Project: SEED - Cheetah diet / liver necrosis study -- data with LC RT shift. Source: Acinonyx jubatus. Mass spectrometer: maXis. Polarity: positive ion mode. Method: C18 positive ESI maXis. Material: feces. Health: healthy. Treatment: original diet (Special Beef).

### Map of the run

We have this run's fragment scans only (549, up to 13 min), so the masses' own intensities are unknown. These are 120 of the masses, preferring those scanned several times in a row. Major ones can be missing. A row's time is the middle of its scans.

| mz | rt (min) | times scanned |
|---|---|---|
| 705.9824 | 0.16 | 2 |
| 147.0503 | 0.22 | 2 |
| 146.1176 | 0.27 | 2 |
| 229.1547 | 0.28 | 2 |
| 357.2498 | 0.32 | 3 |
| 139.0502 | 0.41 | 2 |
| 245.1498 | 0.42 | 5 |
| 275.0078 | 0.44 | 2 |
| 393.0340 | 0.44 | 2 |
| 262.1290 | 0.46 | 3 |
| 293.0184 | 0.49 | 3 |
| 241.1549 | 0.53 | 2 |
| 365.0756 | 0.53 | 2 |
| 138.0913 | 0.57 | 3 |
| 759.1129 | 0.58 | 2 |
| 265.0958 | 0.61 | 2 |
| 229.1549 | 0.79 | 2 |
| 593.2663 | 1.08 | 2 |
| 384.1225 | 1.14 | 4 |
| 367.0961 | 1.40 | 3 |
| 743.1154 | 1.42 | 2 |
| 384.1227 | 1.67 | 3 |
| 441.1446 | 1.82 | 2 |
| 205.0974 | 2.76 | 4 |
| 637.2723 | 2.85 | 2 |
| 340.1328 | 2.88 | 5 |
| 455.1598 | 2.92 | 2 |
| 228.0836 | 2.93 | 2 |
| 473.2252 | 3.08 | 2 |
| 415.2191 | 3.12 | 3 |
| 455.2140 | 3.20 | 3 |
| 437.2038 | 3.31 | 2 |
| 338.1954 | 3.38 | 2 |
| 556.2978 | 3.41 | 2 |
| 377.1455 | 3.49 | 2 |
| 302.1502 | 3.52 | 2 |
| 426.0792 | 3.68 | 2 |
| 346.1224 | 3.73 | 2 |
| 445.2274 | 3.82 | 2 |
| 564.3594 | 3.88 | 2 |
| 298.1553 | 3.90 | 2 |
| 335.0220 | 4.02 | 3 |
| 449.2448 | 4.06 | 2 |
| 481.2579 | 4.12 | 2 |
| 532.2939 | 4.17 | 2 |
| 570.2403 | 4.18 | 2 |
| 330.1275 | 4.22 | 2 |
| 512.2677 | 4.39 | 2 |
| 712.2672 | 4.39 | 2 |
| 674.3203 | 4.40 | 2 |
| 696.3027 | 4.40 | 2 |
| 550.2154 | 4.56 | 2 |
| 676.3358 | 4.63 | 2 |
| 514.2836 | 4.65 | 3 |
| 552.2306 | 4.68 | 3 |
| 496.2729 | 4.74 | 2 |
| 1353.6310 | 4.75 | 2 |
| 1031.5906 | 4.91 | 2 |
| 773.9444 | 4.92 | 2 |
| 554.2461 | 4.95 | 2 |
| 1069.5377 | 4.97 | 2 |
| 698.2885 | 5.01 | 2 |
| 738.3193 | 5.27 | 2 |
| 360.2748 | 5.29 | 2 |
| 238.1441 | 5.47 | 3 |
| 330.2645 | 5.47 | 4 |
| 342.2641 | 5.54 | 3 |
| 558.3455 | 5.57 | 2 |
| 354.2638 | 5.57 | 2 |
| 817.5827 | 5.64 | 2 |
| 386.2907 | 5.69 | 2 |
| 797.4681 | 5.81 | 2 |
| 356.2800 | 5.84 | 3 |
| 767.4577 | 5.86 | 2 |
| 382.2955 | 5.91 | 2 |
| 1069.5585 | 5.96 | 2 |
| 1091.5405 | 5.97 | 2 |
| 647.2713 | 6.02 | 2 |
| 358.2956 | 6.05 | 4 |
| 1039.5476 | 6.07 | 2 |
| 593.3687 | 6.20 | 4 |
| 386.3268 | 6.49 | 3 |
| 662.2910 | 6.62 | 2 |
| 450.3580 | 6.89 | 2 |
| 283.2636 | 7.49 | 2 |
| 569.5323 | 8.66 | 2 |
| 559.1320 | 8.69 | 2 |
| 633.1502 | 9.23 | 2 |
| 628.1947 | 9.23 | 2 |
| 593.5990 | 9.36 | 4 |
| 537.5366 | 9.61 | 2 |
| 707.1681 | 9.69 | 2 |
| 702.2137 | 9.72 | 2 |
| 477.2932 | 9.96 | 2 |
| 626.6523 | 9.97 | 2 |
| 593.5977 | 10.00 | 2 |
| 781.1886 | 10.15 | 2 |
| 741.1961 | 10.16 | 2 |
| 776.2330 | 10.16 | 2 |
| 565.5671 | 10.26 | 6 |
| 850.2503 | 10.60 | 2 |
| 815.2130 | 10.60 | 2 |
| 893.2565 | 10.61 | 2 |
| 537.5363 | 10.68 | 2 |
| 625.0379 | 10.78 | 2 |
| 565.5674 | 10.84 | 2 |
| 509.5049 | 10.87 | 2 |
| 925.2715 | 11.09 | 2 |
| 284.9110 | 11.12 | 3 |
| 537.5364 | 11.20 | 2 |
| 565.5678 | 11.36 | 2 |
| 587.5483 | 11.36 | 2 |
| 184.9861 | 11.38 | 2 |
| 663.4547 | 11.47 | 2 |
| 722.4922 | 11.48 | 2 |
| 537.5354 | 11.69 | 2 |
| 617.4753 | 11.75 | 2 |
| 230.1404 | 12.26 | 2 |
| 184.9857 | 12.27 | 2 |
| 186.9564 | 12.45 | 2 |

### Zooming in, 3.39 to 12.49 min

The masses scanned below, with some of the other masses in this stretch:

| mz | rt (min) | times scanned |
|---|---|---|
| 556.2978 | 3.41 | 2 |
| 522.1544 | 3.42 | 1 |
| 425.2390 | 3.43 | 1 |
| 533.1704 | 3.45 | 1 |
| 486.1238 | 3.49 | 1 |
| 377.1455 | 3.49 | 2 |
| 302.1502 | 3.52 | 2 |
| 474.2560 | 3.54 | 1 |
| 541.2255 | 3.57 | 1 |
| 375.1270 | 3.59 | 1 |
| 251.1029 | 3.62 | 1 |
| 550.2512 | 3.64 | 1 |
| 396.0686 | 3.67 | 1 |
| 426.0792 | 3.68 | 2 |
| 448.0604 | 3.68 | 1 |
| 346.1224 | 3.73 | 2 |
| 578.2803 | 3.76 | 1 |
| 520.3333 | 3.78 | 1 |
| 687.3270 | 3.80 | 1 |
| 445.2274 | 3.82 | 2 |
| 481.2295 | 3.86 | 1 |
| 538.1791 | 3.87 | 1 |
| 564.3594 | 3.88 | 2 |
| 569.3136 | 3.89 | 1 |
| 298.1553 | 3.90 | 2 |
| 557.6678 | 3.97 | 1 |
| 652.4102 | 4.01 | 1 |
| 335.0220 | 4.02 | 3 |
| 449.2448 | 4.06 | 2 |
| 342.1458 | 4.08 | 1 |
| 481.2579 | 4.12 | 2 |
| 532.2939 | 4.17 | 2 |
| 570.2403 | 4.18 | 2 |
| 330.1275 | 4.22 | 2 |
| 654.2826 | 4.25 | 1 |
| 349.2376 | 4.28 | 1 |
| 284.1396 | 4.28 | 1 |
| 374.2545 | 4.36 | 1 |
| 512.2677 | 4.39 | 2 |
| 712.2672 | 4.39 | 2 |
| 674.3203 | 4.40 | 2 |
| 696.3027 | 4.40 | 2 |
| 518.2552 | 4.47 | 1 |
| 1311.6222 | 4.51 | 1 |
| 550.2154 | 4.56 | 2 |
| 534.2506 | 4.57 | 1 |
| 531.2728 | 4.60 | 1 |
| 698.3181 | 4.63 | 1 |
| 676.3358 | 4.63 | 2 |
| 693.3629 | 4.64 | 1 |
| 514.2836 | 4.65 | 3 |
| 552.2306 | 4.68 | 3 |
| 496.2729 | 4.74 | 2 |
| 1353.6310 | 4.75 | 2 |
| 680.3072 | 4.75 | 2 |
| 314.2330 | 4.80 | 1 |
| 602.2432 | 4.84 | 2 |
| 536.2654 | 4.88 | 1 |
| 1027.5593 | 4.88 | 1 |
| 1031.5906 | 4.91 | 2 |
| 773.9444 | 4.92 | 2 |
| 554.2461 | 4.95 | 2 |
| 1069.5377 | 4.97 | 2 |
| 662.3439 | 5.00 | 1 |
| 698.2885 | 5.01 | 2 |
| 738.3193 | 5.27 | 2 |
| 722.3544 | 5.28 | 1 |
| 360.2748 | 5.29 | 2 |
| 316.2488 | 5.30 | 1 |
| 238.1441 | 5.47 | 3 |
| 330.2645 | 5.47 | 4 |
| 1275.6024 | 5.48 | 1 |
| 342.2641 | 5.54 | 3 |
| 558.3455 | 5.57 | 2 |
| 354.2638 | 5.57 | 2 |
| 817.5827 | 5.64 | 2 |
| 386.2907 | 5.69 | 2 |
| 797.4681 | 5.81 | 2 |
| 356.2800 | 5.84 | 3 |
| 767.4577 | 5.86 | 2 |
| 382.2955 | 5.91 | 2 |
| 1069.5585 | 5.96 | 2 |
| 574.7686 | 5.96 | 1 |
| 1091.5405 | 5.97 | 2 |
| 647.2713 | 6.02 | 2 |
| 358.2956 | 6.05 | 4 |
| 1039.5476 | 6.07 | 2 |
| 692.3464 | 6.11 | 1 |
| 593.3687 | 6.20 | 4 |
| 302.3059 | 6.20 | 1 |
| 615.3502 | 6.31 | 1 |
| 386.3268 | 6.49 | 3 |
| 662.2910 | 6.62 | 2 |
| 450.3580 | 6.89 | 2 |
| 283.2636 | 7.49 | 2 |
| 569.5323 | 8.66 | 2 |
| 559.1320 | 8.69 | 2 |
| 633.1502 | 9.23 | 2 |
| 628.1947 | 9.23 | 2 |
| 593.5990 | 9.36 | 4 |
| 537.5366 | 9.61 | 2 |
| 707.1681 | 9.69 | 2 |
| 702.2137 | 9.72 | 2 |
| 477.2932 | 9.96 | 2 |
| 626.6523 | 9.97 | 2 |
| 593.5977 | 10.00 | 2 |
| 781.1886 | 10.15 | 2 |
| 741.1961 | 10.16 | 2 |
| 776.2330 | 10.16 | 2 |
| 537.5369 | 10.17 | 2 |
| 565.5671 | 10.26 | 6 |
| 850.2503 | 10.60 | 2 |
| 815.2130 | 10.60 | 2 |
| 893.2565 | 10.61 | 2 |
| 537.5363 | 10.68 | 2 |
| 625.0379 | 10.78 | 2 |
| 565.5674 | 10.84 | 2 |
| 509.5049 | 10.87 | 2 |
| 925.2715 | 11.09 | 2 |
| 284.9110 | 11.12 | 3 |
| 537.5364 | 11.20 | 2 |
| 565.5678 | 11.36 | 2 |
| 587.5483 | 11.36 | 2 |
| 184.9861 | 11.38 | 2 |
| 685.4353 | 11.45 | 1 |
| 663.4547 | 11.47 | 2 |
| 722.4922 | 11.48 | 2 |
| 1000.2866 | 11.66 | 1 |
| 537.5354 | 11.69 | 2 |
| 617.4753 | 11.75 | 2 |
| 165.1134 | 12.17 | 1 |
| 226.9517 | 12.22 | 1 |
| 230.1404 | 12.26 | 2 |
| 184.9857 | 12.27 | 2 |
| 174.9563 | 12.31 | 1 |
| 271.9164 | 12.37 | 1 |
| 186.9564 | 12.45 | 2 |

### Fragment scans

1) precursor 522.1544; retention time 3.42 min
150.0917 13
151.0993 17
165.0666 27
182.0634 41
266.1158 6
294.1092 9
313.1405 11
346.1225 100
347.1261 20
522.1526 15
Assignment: Ion C23H28N3O9S+, likely [M+H]+ of C23H27N3O9S; structure open. Likely class: Organooxygen compounds.
Fragment ions: 150.0917 = C9H12NO+; 151.0993 = C9H13NO+•; 165.0666 = C8H9N2O2+; 182.0634 = C9H12NOS+; 294.1092 = C13H16N3O5+; 313.1405 = C14H21N2O6+; 346.1225 = C17H20N3O3S+; 522.1526 = precursor

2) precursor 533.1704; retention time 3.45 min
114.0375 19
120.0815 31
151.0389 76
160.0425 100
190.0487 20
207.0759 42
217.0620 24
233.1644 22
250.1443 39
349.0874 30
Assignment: Ion C24H29N4O8S+, likely [M+H]+ of C24H28N4O8S; structure open.
Candidates for C24H28N4O8S [M+H]+, with the chance of each: CC1(C)SC(C(NC(=O)C(N)c2ccc(O)cc2)C(=O)NC(C(=O)O)c2ccc(O)cc2)NC1C(=O)O (in silico) 0.21; other 0.79
Fragment ions: 114.0375 = C5H8NS+; 120.0815 = C8H10N+; 151.0389 = C8H7O3+; 160.0425 = C6H10NO2S+; 190.0487 = C8H6N4O2+•; 207.0759 = C10H11N2O3+; 233.1644 = C14H21N2O+; 250.1443 = C14H20NO3+; 349.0874 = C19H15N3O2S+•

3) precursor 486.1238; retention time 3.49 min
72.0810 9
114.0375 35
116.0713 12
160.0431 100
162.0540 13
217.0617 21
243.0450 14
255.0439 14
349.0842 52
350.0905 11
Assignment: By mass alone: 72.0810 C4H10N+.

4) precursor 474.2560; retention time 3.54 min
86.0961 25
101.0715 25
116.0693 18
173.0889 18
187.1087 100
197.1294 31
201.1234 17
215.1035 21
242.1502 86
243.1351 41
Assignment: Ion C20H36N5O8+, likely [M+H]+ of C20H35N5O8; structure open.
Fragment ions: 86.0961 = C5H12N+; 101.0715 = C4H9N2O+; 187.1087 = C8H15N2O3+; 197.1294 = C10H17N2O2+; 201.1234 = C9H17N2O3+; 215.1035 = C9H15N2O4+; 242.1502 = C11H20N3O3+; 243.1351 = C11H19N2O4+

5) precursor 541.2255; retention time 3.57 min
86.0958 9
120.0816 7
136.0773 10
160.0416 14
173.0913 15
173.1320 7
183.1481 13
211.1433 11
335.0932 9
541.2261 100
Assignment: Unassigned.

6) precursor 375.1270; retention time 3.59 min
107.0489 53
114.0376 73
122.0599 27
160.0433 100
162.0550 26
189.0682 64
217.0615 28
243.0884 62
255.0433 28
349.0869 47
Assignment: By mass alone: 122.0599 C7H8NO+, 107.0489 C7H7O+.

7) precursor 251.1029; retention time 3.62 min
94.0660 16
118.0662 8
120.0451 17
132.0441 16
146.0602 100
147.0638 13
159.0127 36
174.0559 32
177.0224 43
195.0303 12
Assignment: Ion C12H15N2O4+, likely [M+H]+ of C12H14N2O4; structure open. Likely class: Organooxygen compounds.
Candidates for C12H14N2O4 [M+H]+, with the chance of each: 2-acetamido-4-(2-aminophenyl)-4-oxobutanoic acid, CC(=O)NC(CC(=O)c1ccccc1N)C(=O)O 0.10; 4-(2-acetamidophenyl)-2-amino-4-oxobutanoic acid, CC(=O)Nc1ccccc1C(=O)CC(N)C(=O)O 0.06; other 0.84
Fragment ions: 94.0660 = C6H8N+; 120.0451 = C7H6NO+; 132.0441 = C8H6NO+; 146.0602 = C9H8NO+; 174.0559 = C10H8NO2+ loss of C2H7NO2

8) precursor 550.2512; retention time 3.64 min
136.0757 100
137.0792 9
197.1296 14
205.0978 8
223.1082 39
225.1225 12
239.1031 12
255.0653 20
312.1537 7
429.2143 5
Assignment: Ion C25H36N5O9+, likely [M+H]+ of C25H35N5O9; structure open. Likely class: Polypeptides.
Candidates for C25H35N5O9 [M+H]+, with the chance of each: CC(C)CC(NC(=O)C1CCC(=O)N1)C(=O)NC(CO)C(=O)NC(Cc1ccc(O)cc1)C(=O)NCC(=O)O (in silico) 0.12; CCC(C)C(NC(=O)C1CCC(=O)N1)C(=O)NC(CO)C(=O)NC(Cc1ccc(O)cc1)C(=O)NCC(=O)O (in silico) 0.04; other 0.84
Fragment ions: 136.0757 = C8H10NO+; 197.1296 = C10H17N2O2+; 205.0978 = C11H13N2O2+; 223.1082 = C11H15N2O3+; 225.1225 = C9H15N5O2+•; 239.1031 = C11H15N2O4+; 255.0653 = C15H11O4+; 429.2143 = C22H29N4O5+

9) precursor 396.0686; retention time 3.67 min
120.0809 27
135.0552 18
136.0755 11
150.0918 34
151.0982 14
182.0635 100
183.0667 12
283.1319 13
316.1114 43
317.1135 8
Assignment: Ion C16H18N3O5S2+, likely [M+H]+ of C16H17N3O5S2; structure open.
Candidates for C16H17N3O5S2 [M+H]+, with the chance of each: COc1c(C)cnc(CSc2nc3ccc(OS(=O)(=O)O)cc3[nH]2)c1C (in silico) 0.22; other 0.78
Fragment ions: 120.0809 = C8H10N+; 135.0552 = C7H7N2O+; 136.0755 = C8H10NO+; 150.0918 = C9H12NO+; 182.0635 = C9H12NOS+; 283.1319 = C16H17N3O2+•; 316.1114 = C16H18N3O2S+ loss of SO3

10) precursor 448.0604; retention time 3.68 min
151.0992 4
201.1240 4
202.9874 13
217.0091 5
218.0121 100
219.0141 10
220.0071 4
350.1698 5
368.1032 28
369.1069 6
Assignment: Ion C17H19N3NaO6S2+, likely [M+Na]+ of C17H19N3O6S2; structure open.
Fragment ions: 218.0121 = C7H8NO5S+; 368.1032 = C17H19N3NaO3S+ loss of SO3

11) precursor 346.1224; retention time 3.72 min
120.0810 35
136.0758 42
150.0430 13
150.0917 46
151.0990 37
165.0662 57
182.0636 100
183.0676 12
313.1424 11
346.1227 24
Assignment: Ion C17H20N3O3S+, likely [M+H]+ of C17H19N3O3S; structure open. Likely class: Benzimidazoles.
Candidates for C17H19N3O3S [M+H]+, with the chance of each: COc1cc2[nH]c(SCc3ncc(C)c(OC)c3C)nc2cc1O (in silico) 0.08; COc1ccc2c(c1)N=C(SCc1ncc(C)c(OC)c1C)[NH+]2[O-] 0.06; COc1ccc2nc(SCc3ncc(C)c(OC)c3C)[nH]c2c1O (in silico) 0.03; other 0.83
Fragment ions: 120.0810 = C8H10N+; 136.0758 = C8H10NO+; 150.0430 = C7H6N2O2+•; 150.0917 = C9H12NO+; 151.0990 = C9H13NO+•; 165.0662 = C8H9N2O2+; 182.0636 = C9H12NOS+; 313.1424 = C17H19N3O3+•; 346.1227 = precursor

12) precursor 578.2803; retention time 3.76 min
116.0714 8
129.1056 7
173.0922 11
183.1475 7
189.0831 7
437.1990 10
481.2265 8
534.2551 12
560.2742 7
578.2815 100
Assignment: Ion C27H40N5O9+, likely [M+H]+ of C27H39N5O9; structure open. Likely class: Polypeptides. A better scan would help confirm this.
Candidates for C27H39N5O9 [M+H]+, with the chance of each: CC(C)CC(NC(=O)C(Cc1ccccc1)NC(=O)C(N)CC(=O)O)C(=O)N1CCCC1C(=O)NC(CO)C(=O)O (in silico) 0.09; CCC(C)C(NC(=O)C(Cc1ccccc1)NC(=O)C(N)CC(=O)O)C(=O)N1CCCC1C(=O)NC(CO)C(=O)O (in silico) 0.06; other 0.85
Fragment ions: 116.0714 = C5H10NO2+; 173.0922 = C7H13N2O3+; 534.2551 = C25H36N5O8+ loss of C2H4O; 578.2815 = precursor

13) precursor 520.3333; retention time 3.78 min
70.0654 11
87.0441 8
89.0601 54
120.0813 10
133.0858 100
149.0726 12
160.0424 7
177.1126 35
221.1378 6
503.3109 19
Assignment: Tentatively undecaethylene glycol, OCCOCCOCCOCCOCCOCCOCCOCCOCCOCCOCCO (C22H46O12, [M+NH4]+).
Candidates for C22H46O12 [M+NH4]+, with the chance of each: undecaethylene glycol, OCCOCCOCCOCCOCCOCCOCCOCCOCCOCCOCCO 0.67; other 0.33
Fragment ions: 87.0441 = C4H7O2+; 89.0601 = C4H9O2+; 133.0858 = C6H13O3+; 177.1126 = C8H17O4+; 221.1378 = C10H21O5+

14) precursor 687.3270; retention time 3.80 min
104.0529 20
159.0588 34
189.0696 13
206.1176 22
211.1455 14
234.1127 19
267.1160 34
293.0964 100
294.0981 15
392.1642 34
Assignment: Not annotated.

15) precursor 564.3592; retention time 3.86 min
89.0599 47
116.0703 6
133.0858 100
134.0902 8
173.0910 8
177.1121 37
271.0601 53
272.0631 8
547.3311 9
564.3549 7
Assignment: Likely dodecaethylene glycol, OCCOCCOCCOCCOCCOCCOCCOCCOCCOCCOCCOCCO (C24H50O13, [M+NH4]+). Likely class: Organooxygen compounds.
Candidates for C24H50O13 [M+NH4]+, with the chance of each: dodecaethylene glycol, OCCOCCOCCOCCOCCOCCOCCOCCOCCOCCOCCOCCO 0.71; other 0.29
Fragment ions: 89.0599 = C4H9O2+ (*CCOCCO); 133.0858 = C6H13O3+ (*CCOCCOCCO); 177.1121 = C8H17O4+ (*CCOCCOCCOCCO); 547.3311 = C24H51O13+ loss of NH3; 564.3549 = precursor

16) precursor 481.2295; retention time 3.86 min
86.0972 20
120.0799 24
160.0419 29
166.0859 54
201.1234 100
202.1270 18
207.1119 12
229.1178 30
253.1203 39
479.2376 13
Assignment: Ion C22H33N4O8+, likely [M+H]+ of C22H32N4O8; structure open. Likely class: Polypeptides.
Candidates for C22H32N4O8 [M+H]+, with the chance of each: CC(C)CC(NC(=O)C(N)CC(=O)O)C(=O)NC(CO)C(=O)NC(Cc1ccccc1)C(=O)O (in silico) 0.08; CCC(C)C(NC(=O)C(N)CC(=O)O)C(=O)NC(CO)C(=O)NC(Cc1ccccc1)C(=O)O (in silico) 0.06; other 0.86
Fragment ions: 86.0972 = C5H12N+; 120.0799 = C8H10N+; 166.0859 = C9H12NO2+; 201.1234 = C9H17N2O3+; 229.1178 = C10H17N2O4+; 253.1203 = C15H15N3O+•

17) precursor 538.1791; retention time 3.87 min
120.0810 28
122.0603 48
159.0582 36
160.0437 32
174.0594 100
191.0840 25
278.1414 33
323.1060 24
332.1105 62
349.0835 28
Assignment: Ion C23H32N5O6S2+, likely [M+H]+ of C23H31N5O6S2; structure open.
Candidates for C23H31N5O6S2 [M+H]+, with the chance of each: CC1(C)SC(CNC(=O)C2N3C(=O)C(NC(=O)C(N)c4ccc(O)cc4)C3SC2(C)C)NC1C(=O)O (in silico) 0.23; other 0.77
Fragment ions: 120.0810 = C8H10N+; 122.0603 = C7H8NO+; 159.0582 = C6H11N2OS+; 160.0437 = C6H10NO2S+; 174.0594 = C7H12NO2S+; 323.1060 = C15H19N2O4S+; 349.0835 = C20H17N2S2+

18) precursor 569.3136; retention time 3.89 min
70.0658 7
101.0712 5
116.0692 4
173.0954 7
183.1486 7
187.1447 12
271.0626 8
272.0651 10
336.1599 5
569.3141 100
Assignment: Appears at about the same time as scan 15, and the two masses fit one molecule, C24H50O13, as [M+NH4]+ there and [M+Na]+ here. Going by this scan only: By mass alone: 101.0712 C4H9N2O+.

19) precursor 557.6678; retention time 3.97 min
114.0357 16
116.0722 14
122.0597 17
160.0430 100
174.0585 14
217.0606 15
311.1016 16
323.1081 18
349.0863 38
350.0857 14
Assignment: By mass alone: 122.0597 C7H8NO+.

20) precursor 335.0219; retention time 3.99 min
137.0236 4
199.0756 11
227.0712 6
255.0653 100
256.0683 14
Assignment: Ion C15H11O7S+, likely [M+H]+ of C15H10O7S; structure open. Likely class: Isoflavonoids.
Candidates for C15H10O7S [M+H]+, with the chance of each: [3-(4-hydroxyphenyl)-4-oxochromen-7-yl] hydrogen sulfate, O=c1c(-c2ccc(O)cc2)coc2cc(OS(=O)(=O)O)ccc12 0.19; Daidzein 4'-sulfate, O=c1c(-c2ccc(OS(=O)(=O)O)cc2)coc2cc(O)ccc12 0.12; other 0.69
Fragment ions: 199.0756 = C13H11O2+; 227.0712 = C14H11O3+; 255.0653 = C15H11O4+ loss of SO3

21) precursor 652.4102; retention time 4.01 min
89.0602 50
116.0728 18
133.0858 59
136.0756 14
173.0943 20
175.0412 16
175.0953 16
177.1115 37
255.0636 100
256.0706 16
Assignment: The ion is C28H62NO15+. A better scan would help confirm this.

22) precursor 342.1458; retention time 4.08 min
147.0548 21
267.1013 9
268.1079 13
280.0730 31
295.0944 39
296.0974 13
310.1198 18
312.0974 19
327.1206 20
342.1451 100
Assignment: Tentative composition C18H20N3O4+.
Fragment ions: 147.0548 = C8H7N2O+; 267.1013 = C17H15O3+ loss of CH5N3O; 268.1079 = C15H14N3O2+ loss of C3H6O2; 280.0730 = C17H12O4+•; 295.0944 = C16H13N3O3+•; 310.1198 = C17H16N3O3+ loss of CH4O; 312.0974 = C16H14N3O4+ loss of C2H6; 327.1206 = C17H17N3O4+•; 342.1451 = precursor

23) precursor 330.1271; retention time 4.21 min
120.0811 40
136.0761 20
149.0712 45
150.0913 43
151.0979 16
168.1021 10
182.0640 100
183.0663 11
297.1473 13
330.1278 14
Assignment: Level 2: Ufiprazole | C17H19N3O2S | [M+H]+ | COc1ccc2[nH]c(SCc3ncc(C)c(OC)c3C)nc2c1. Class: Benzimidazoles.
Fragment ions: 120.0811 = C8H10N+; 136.0761 = C8H10NO+ (*c1ncc(C)c(OC)c1C); 149.0712 = C8H9N2O+ (*c1nc2cc(OC)ccc2[nH]1); 150.0913 = C9H12NO+ (*Cc1ncc(C)c(OC)c1C); 168.1021 = C9H14NO2+; 182.0640 = C9H12NOS+ (*SCc1ncc(C)c(OC)c1C); 297.1473 = C17H19N3O2+•; 330.1278 = precursor

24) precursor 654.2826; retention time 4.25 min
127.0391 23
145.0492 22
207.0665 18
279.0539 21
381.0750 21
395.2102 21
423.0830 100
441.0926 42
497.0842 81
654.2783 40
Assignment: By mass alone: 127.0391 C6H7O3+.

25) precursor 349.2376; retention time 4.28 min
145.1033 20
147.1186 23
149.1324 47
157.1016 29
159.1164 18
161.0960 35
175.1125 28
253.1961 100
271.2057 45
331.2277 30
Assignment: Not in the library, but it fragments like ALFADOLONE (aDOLONE) ACETATE, BP STANDARD (CC(=O)OCC(=O)C1CCC2C3CCC4CC(O)CCC4(C)C3C(=O)CC12C) offset by -42.0106 = -C2H2O. Ion C21H33O4+, neutral C21H32O4. The formula is firmer than the structure.
Fragment ions: 149.1324 = C11H17+; 157.1016 = C12H13+; 159.1164 = C12H15+; 161.0960 = C11H13O+; 175.1125 = C12H15O+; 253.1961 = C19H25+; 271.2057 = C19H27O+ loss of C2H6O3; 331.2277 = C21H31O3+ loss of H2O

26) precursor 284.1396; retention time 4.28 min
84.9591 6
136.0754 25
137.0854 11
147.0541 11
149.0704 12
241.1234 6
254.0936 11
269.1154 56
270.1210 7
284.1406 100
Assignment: Ion C16H18N3O2+, likely [M+H]+ of C16H17N3O2; structure open.
Candidates for C16H17N3O2 [M+H]+, with the chance of each: COc1ccc(N(C)c2nc(C)nc3oc(C)cc23)cc1 0.36; COc1ccc2nc(Cc3[nH]cc(C)c(=O)c3C)[nH]c2c1 0.14; COc1ccc2c(c1)N1C=C3C(C)C(=O)C(C)=CN3C1N2 0.04; COc1ccc2nc(-n3cc(C)c(=O)c(C)c3C)[nH]c2c1 0.03; other 0.43
Fragment ions: 136.0754 = C8H10NO+; 149.0704 = C8H9N2O+; 269.1154 = C15H15N3O2+•; 284.1406 = precursor

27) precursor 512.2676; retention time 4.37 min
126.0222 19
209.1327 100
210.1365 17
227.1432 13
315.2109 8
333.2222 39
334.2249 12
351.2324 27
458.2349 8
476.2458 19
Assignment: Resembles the [M+H-H2O]+ spectrum of Taurocholic acid (CC(CCC(=O)NCCS(=O)(=O)O)C1CCC2C3C(O)CC4CC(O)CCC4(C)C3CC(O)C12C, m/z 498.2884); the precursor differs by +O -H2. That gives C26H42NO7S+. The link is tentative.
Fragment ions: 126.0222 = C2H8NO3S+; 209.1327 = C16H17+; 227.1432 = C16H19O+; 333.2222 = C24H29O+; 351.2324 = C24H31O2+; 476.2458 = C26H38NO5S+ loss of 2 H2O

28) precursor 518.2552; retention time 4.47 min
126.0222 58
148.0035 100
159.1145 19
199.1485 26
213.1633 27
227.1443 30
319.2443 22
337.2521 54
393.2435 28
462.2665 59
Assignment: The ion is C26H41NNaO6S+. This ion alone may not settle the call.
Fragment ions: 126.0222 = C2H8NO3S+; 199.1485 = C15H19+; 213.1633 = C16H21+; 227.1443 = C11H24NaOS+; 319.2443 = C19H36NaS+; 337.2521 = C24H33O+; 393.2435 = C21H38NaO3S+

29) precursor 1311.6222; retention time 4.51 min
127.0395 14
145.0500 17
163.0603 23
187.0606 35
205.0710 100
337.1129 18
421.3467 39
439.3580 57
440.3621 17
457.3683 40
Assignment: The ion is C61H99O30+. Likely class: Organooxygen compounds.
Fragment ions: 127.0395 = C6H7O3+; 145.0500 = C6H9O4+; 163.0603 = C6H11O5+; 187.0606 = C8H11O5+; 205.0710 = C8H13O6+; 337.1129 = C13H21O10+; 421.3467 = C30H45O+; 439.3580 = C30H47O2+; 457.3683 = C30H49O3+

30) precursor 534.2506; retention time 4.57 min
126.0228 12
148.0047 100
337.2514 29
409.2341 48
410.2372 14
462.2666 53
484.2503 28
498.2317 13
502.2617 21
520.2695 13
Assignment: The ion is C26H41NNaO7S+. Likely class: Steroids and steroid derivatives.
Fragment ions: 126.0228 = C2H8NO3S+; 148.0047 = C2H7NNaO3S+; 337.2514 = C22H34NaO+; 409.2341 = C24H34NaO4+

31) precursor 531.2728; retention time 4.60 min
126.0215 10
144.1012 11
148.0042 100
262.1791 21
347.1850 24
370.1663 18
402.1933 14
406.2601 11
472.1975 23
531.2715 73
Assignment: Ion C23H44N2NaO8S+, likely [M+Na]+ of C23H44N2O8S; structure open.
Candidates for C23H44N2O8S [M+Na]+, with the chance of each: C[N+](C)(C)CC(CC(=O)[O-])OC(=O)CCCCCCCCCCCCC(=O)NCCS(=O)(=O)O (in silico) 0.20; other 0.80
Fragment ions: 126.0215 = C2H8NO3S+; 144.1012 = C7H14NO2+; 148.0042 = C2H7NNaO3S+; 347.1850 = C20H27O5+; 370.1663 = C16H29NNaO5S+; 402.1933 = C17H33NNaO6S+; 472.1975 = C20H35NNaO8S+ loss of C3H9N; 531.2715 = precursor

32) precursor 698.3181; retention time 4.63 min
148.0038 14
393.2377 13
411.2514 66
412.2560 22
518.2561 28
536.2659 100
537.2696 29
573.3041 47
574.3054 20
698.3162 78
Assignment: Ion C32H53NNaO12S+, likely [M+Na]+ of C32H53NO12S; structure open. Likely class: Steroids and steroid derivatives.
Fragment ions: 411.2514 = C24H36NaO4+; 518.2561 = C26H41NNaO6S+; 536.2659 = C26H43NNaO7S+; 573.3041 = C30H46NaO9+; 698.3162 = precursor

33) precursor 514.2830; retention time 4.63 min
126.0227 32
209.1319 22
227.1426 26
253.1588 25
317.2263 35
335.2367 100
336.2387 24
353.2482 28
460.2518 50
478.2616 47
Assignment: The ion is C26H44NO7S+. Likely class: Steroids and steroid derivatives.
Fragment ions: 126.0227 = C2H8NO3S+; 209.1319 = C16H17+; 227.1426 = C16H19O+; 253.1588 = C18H21O+; 317.2263 = C24H29+; 335.2367 = C24H31O+; 353.2482 = C24H33O2+; 460.2518 = C26H38NO4S+ loss of 3 H2O; 478.2616 = C26H40NO5S+ loss of 2 H2O

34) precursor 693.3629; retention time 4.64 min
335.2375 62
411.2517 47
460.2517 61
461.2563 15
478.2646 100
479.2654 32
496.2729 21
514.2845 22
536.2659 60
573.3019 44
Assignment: Comes out with scan 32, and together they fit one molecule, C32H53NO12S, as [M+Na]+ there and [M+NH4]+ here. So this ion is probably C32H57N2O12S+.
Fragment ions: 411.2517 = C18H39N2O6S+; 478.2646 = C22H40NO10+; 496.2729 = C26H42NO6S+; 536.2659 = C25H44O10S+•; 573.3019 = C27H45N2O11+

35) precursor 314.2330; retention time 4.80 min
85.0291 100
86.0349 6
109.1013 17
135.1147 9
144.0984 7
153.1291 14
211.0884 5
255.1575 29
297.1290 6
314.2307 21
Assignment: The ion is C17H32NO4+. A better scan would help confirm this.
Fragment ions: 85.0291 = C4H5O2+; 109.1013 = C8H13+; 314.2307 = precursor

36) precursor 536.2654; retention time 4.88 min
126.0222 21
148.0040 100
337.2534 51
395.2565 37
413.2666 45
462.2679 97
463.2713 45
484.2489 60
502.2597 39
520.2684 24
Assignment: Tentatively CC(CCC(=O)NCCS(=O)(=O)O)C1CCC2C3C(O)CC4CC(O)CCC4(C)C3CC(=O)C12C or a related isomer (C26H43NO7S, [M+Na]+).
Fragment ions: 126.0222 = C2H8NO3S+; 395.2565 = C24H36NaO3+; 413.2666 = C24H38NaO4+; 462.2679 = C26H40NO4S+

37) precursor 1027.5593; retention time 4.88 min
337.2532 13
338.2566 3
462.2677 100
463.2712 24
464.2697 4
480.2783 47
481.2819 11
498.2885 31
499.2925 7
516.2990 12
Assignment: Comes out with scan 36, and the two masses fit one molecule, C26H43NO7S, as [M+Na]+ there and [2M+H]+ here. The ion is then C52H87N2O14S2+.
Fragment ions: 462.2677 = C26H40NO4S+; 480.2783 = C26H42NO5S+; 498.2885 = C26H44NO6S+; 516.2990 = C26H46NO7S+

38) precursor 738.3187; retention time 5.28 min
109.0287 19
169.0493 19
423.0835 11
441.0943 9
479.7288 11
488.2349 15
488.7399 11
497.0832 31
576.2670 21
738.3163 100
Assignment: Precursor loses C6H10O5 to 576.2670. By mass alone: 109.0287 C6H5O2+.

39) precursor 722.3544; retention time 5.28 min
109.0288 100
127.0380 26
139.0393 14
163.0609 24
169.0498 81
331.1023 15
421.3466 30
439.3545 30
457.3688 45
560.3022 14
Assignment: Precursor loses C6H10O5 to 560.3022. By mass alone: 169.0498 C8H9O4+, 139.0393 C7H7O3+, 109.0288 C6H5O2+.

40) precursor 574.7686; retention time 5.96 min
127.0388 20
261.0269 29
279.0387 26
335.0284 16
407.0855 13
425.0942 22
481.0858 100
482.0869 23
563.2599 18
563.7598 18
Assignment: By mass alone: 127.0388 C6H7O3+.

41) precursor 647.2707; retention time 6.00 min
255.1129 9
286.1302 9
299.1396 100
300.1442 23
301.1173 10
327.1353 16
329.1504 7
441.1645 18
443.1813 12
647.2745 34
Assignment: Not annotated.

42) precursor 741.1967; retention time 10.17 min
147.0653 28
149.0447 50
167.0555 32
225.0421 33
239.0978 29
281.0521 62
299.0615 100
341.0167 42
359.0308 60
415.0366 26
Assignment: By mass alone: 149.0447 C5H9O5+, 147.0653 C6H11O4+.

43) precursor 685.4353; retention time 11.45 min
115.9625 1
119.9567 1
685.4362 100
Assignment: Tentatively Tris(2,4-di-tert-butylphenyl)phosphate, CC(C)(C)c1ccc(OP(=O)(Oc2ccc(C(C)(C)C)cc2C(C)(C)C)Oc2ccc(C(C)(C)C)cc2C(C)(C)C)c(C(C)(C)C)c1 (C42H63O4P, [M+Na]+). A better scan would help confirm this.
Candidates for C42H63O4P [M+Na]+, with the chance of each: Tris(2,4-di-tert-butylphenyl)phosphate, CC(C)(C)c1ccc(OP(=O)(Oc2ccc(C(C)(C)C)cc2C(C)(C)C)Oc2ccc(C(C)(C)C)cc2C(C)(C)C)c(C(C)(C)C)c1 0.63; other 0.37

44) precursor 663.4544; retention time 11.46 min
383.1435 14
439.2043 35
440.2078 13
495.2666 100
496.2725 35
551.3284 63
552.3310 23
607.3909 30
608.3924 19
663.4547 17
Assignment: Elutes with scan 43, and the two masses fit one molecule, C42H63O4P, as [M+Na]+ there and [M+H]+ here. C42H63O4P, seen as [M+H]+. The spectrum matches Tris(2,4-di-tert-butylphenyl)phosphate, CC(C)(C)c1ccc(OP(=O)(Oc2ccc(C(C)(C)C)cc2C(C)(C)C)Oc2ccc(C(C)(C)C)cc2C(C)(C)C)c(C(C)(C)C)c1 (MSI level 2). (Organic acids and derivatives > Organic phosphoric acids and derivatives).
Fragment ions: 439.2043 = C26H32O4P+; 495.2666 = C30H40O4P+; 551.3284 = C34H48O4P+; 607.3909 = C38H56O4P+ loss of C4H8; 663.4547 = precursor

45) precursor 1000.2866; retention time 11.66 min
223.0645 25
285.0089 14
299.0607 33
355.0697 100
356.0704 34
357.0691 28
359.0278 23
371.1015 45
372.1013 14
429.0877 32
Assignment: Reads as siloxane background ion.

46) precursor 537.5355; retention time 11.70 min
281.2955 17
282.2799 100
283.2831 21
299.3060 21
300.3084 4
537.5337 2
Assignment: Tentatively N-[2-(hexadecanoylamino)ethyl]hexadecanamide, CCCCCCCCCCCCCCCC(=O)NCCNC(=O)CCCCCCCCCCCCCCC or a related isomer (C34H68N2O2, [M+H]+). Likely class: Fatty Acyls.
Fragment ions: 281.2955 = C18H37N2+; 282.2799 = C18H36NO+; 299.3060 = C18H39N2O+; 537.5337 = precursor

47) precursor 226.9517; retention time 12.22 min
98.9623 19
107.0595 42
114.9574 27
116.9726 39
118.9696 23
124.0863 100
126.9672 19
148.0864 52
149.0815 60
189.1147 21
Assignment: Reads as salt cluster ion. A better scan would help confirm this.

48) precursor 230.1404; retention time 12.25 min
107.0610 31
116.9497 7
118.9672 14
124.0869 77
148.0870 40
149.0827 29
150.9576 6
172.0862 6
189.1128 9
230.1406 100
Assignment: Tentative composition C12H16N5+. A better scan would help confirm this.
Fragment ions: 107.0610 = C6H7N2+; 124.0869 = C6H10N3+; 148.0870 = C8H10N3+ loss of C4H6N2; 149.0827 = C7H9N4+ loss of C5H7N; 172.0862 = C10H10N3+ loss of C2H6N2; 189.1128 = C10H13N4+ loss of C2H3N; 230.1406 = precursor

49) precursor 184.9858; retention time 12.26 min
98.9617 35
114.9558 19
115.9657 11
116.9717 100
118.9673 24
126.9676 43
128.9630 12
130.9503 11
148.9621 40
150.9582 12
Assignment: Reads as inorganic or metal-containing ion.

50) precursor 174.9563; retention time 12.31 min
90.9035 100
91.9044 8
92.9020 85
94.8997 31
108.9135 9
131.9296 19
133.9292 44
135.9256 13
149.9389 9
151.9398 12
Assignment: Reads as inorganic or metal-containing ion.

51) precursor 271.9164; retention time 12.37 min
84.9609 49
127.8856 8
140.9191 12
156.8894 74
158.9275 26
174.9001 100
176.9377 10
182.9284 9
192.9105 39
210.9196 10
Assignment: Reads as inorganic or metal-containing ion.

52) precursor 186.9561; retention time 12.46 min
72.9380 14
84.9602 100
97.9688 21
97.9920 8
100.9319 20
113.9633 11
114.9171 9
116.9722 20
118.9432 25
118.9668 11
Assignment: Reads as inorganic or metal-containing ion.

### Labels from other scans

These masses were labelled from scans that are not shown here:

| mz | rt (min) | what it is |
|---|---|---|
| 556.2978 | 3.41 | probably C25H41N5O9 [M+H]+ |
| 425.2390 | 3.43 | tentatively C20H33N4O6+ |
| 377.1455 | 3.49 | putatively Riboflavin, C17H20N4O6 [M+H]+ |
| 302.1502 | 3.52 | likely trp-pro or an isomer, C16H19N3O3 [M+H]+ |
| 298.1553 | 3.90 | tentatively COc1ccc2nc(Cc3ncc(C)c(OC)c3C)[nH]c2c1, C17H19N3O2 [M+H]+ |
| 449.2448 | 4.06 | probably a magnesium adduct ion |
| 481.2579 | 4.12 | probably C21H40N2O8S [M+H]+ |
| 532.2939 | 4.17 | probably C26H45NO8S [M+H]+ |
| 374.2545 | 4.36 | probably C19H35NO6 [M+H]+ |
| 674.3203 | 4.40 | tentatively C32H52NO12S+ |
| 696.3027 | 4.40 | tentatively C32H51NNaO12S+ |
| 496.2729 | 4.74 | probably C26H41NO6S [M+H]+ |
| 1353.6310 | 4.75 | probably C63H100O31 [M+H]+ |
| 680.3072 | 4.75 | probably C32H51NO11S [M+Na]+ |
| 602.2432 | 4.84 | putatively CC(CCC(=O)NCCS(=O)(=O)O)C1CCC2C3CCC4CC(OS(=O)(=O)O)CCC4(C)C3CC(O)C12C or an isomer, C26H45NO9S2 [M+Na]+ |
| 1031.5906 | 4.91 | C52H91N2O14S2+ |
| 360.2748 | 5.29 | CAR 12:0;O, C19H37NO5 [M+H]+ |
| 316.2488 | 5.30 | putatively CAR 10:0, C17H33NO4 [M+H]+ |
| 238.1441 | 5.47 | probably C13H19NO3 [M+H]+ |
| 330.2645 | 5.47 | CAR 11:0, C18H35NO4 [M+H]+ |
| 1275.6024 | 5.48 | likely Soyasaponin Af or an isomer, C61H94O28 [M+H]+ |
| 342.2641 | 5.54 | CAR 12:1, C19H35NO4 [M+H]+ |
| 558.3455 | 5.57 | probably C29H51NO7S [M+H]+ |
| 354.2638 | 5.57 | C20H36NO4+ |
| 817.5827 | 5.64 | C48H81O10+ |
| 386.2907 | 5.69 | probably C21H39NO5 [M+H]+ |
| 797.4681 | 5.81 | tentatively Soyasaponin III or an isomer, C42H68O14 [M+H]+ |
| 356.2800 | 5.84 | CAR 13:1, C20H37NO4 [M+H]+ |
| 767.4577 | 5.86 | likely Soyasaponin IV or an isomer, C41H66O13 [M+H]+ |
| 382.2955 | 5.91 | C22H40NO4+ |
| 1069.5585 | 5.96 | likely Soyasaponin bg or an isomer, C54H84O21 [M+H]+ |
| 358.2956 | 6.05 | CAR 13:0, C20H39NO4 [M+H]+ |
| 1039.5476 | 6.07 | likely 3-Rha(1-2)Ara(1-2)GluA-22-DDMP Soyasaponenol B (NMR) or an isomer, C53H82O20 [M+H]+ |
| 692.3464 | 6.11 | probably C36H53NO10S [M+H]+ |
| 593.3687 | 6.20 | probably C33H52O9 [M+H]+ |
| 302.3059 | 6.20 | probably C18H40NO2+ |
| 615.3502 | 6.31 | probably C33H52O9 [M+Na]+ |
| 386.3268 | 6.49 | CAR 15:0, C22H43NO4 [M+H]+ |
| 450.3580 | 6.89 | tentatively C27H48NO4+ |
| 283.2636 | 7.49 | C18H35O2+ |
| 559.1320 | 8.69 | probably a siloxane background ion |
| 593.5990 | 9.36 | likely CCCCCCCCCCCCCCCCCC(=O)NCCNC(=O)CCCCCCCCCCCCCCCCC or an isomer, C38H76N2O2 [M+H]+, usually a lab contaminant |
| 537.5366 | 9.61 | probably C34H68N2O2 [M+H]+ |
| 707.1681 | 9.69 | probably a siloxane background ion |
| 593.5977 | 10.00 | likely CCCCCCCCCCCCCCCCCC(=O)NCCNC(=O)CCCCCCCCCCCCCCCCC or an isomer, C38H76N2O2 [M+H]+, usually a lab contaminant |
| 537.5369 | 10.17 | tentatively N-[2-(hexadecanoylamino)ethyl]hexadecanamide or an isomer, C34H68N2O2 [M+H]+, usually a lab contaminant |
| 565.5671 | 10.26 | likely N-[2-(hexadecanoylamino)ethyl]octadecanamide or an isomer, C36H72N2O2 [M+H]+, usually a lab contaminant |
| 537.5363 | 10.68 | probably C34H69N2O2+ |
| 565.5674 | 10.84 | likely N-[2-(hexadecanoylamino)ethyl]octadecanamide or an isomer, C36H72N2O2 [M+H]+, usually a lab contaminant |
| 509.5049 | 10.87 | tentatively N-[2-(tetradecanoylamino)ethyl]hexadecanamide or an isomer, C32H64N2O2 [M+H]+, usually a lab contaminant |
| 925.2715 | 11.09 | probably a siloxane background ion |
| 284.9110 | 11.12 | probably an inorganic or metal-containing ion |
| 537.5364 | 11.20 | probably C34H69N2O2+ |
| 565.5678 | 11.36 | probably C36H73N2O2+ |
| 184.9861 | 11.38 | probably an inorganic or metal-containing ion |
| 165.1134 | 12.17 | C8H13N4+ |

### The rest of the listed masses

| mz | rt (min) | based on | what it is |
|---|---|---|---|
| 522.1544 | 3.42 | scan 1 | probably C23H27N3O9S [M+H]+ |
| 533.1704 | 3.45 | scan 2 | probably C24H28N4O8S [M+H]+ |
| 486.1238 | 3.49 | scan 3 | unassigned |
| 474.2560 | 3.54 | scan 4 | probably C20H35N5O8 [M+H]+ |
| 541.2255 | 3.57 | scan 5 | unassigned |
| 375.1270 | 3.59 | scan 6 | unassigned |
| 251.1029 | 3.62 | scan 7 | probably C12H14N2O4 [M+H]+ |
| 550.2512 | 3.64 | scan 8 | probably C25H35N5O9 [M+H]+ |
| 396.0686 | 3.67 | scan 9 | probably C16H17N3O5S2 [M+H]+ |
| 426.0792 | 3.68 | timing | probably [M+H]+ of the molecule that gives 448.0604 (C17H19N3O6S2) |
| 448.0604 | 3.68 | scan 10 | probably C17H19N3O6S2 [M+Na]+ |
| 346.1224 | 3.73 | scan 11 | probably C17H19N3O3S [M+H]+ |
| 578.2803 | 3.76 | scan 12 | probably C27H39N5O9 [M+H]+ |
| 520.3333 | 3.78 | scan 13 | tentatively undecaethylene glycol, C22H46O12 [M+NH4]+, usually a lab contaminant |
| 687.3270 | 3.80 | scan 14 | unassigned |
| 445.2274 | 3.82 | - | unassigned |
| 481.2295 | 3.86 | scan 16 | probably C22H32N4O8 [M+H]+ |
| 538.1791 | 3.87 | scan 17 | probably C23H31N5O6S2 [M+H]+ |
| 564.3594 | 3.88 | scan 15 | likely dodecaethylene glycol, C24H50O13 [M+NH4]+, usually a lab contaminant |
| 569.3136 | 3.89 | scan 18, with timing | probably [M+Na]+ of the molecule that gives 564.3594 (likely dodecaethylene glycol), usually a lab contaminant |
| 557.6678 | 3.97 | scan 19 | unassigned |
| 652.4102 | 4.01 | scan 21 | probably C28H62NO15+, in a PEG-type series, so probably a contaminant |
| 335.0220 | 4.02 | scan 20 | probably C15H10O7S [M+H]+ |
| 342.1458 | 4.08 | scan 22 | tentatively C18H20N3O4+ |
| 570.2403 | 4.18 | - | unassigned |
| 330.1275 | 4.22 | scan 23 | putatively Ufiprazole, C17H19N3O2S [M+H]+ |
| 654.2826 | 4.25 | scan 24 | unassigned |
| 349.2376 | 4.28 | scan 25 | C21H33O4+ |
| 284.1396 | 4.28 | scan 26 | probably C16H17N3O2 [M+H]+ |
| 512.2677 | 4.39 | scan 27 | C26H42NO7S+ |
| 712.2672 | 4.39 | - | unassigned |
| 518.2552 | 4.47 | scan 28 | probably C26H41NNaO6S+ |
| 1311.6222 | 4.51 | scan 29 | C61H99O30+ |
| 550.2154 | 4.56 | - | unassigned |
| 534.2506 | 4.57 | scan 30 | C26H41NNaO7S+ |
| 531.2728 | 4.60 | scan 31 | probably C23H44N2O8S [M+Na]+ |
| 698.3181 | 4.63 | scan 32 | probably C32H53NO12S [M+Na]+ |
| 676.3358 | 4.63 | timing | probably [M+H]+ of the molecule that gives 698.3181 (C32H53NO12S) |
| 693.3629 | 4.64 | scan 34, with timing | probably [M+NH4]+ of the molecule that gives 698.3181 (C32H53NO12S) |
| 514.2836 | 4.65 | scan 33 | C26H44NO7S+ |
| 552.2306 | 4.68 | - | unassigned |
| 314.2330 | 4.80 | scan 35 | probably C17H32NO4+ |
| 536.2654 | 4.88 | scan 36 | tentatively CC(CCC(=O)NCCS(=O)(=O)O)C1CCC2C3C(O)CC4CC(O)CCC4(C)C3CC(=O)C12C or an isomer, C26H43NO7S [M+Na]+ |
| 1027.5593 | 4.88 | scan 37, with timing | probably [2M+H]+ of the molecule that gives 536.2654 (C26H43NO7S) |
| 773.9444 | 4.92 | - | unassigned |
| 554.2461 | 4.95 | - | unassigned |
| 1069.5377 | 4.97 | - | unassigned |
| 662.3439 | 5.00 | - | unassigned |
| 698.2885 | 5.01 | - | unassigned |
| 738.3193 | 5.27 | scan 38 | unassigned |
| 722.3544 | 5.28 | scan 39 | unassigned |
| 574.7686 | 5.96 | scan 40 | unassigned |
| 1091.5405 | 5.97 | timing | probably [M+Na]+ of the molecule that gives 1069.5585 (likely Soyasaponin bg or an isomer) |
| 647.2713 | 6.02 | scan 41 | unassigned |
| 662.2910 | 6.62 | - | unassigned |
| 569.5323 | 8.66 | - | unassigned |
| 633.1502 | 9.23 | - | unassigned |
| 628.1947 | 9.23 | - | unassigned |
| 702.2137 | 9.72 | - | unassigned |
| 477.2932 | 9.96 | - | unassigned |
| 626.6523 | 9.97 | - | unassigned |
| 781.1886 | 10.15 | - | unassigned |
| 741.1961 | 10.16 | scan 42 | unassigned |
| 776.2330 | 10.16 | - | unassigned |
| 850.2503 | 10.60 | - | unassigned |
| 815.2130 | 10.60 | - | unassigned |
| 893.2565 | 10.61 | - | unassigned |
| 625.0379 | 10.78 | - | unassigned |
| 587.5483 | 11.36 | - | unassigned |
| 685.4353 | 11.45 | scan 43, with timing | probably [M+Na]+ of the molecule that gives 663.4547 (putatively Tris(2,4-di-tert-butylphenyl)phosphate), usually a lab contaminant |
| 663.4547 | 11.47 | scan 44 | putatively Tris(2,4-di-tert-butylphenyl)phosphate, C42H63O4P [M+H]+, usually a lab contaminant |
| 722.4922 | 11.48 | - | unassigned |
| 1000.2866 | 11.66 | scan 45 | probably a siloxane background ion |
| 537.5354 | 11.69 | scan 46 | tentatively N-[2-(hexadecanoylamino)ethyl]hexadecanamide or an isomer, C34H68N2O2 [M+H]+, usually a lab contaminant |
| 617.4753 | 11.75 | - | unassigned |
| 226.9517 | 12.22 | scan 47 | probably a salt cluster ion |
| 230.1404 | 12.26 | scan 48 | tentatively C12H16N5+ |
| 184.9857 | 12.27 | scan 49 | probably an inorganic or metal-containing ion |
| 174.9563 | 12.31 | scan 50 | probably an inorganic or metal-containing ion |
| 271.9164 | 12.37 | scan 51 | probably an inorganic or metal-containing ion |
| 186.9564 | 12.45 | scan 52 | probably an inorganic or metal-containing ion |

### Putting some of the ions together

- At 3.68 min, 2 masses probably come from one molecule, C17H19N3O6S2: 448.0604 [M+Na]+ and 426.0792 [M+H]+.
- At 3.88 min, 2 masses probably come from one molecule, likely dodecaethylene glycol (C24H50O13), usually a lab contaminant: 564.3594 [M+NH4]+ and 569.3136 [M+Na]+.
- At 4.63 min, 3 masses probably come from one molecule, C32H53NO12S: 698.3181 [M+Na]+, 676.3358 [M+H]+ and 693.3629 [M+NH4]+.
- At 4.88 min, 2 masses probably come from one molecule, tentatively CC(CCC(=O)NCCS(=O)(=O)O)C1CCC2C3C(O)CC4CC(O)CCC4(C)C3CC(=O)C12C or an isomer (C26H43NO7S): 536.2654 [M+Na]+ and 1027.5593 [2M+H]+.
- At 5.96 min, 2 masses probably come from one molecule, likely Soyasaponin bg or an isomer (C54H84O21): 1069.5585 [M+H]+ and 1091.5405 [M+Na]+.
- At 11.47 min, 2 masses probably come from one molecule, putatively Tris(2,4-di-tert-butylphenyl)phosphate (C42H63O4P), usually a lab contaminant: 663.4547 [M+H]+ and 685.4353 [M+Na]+.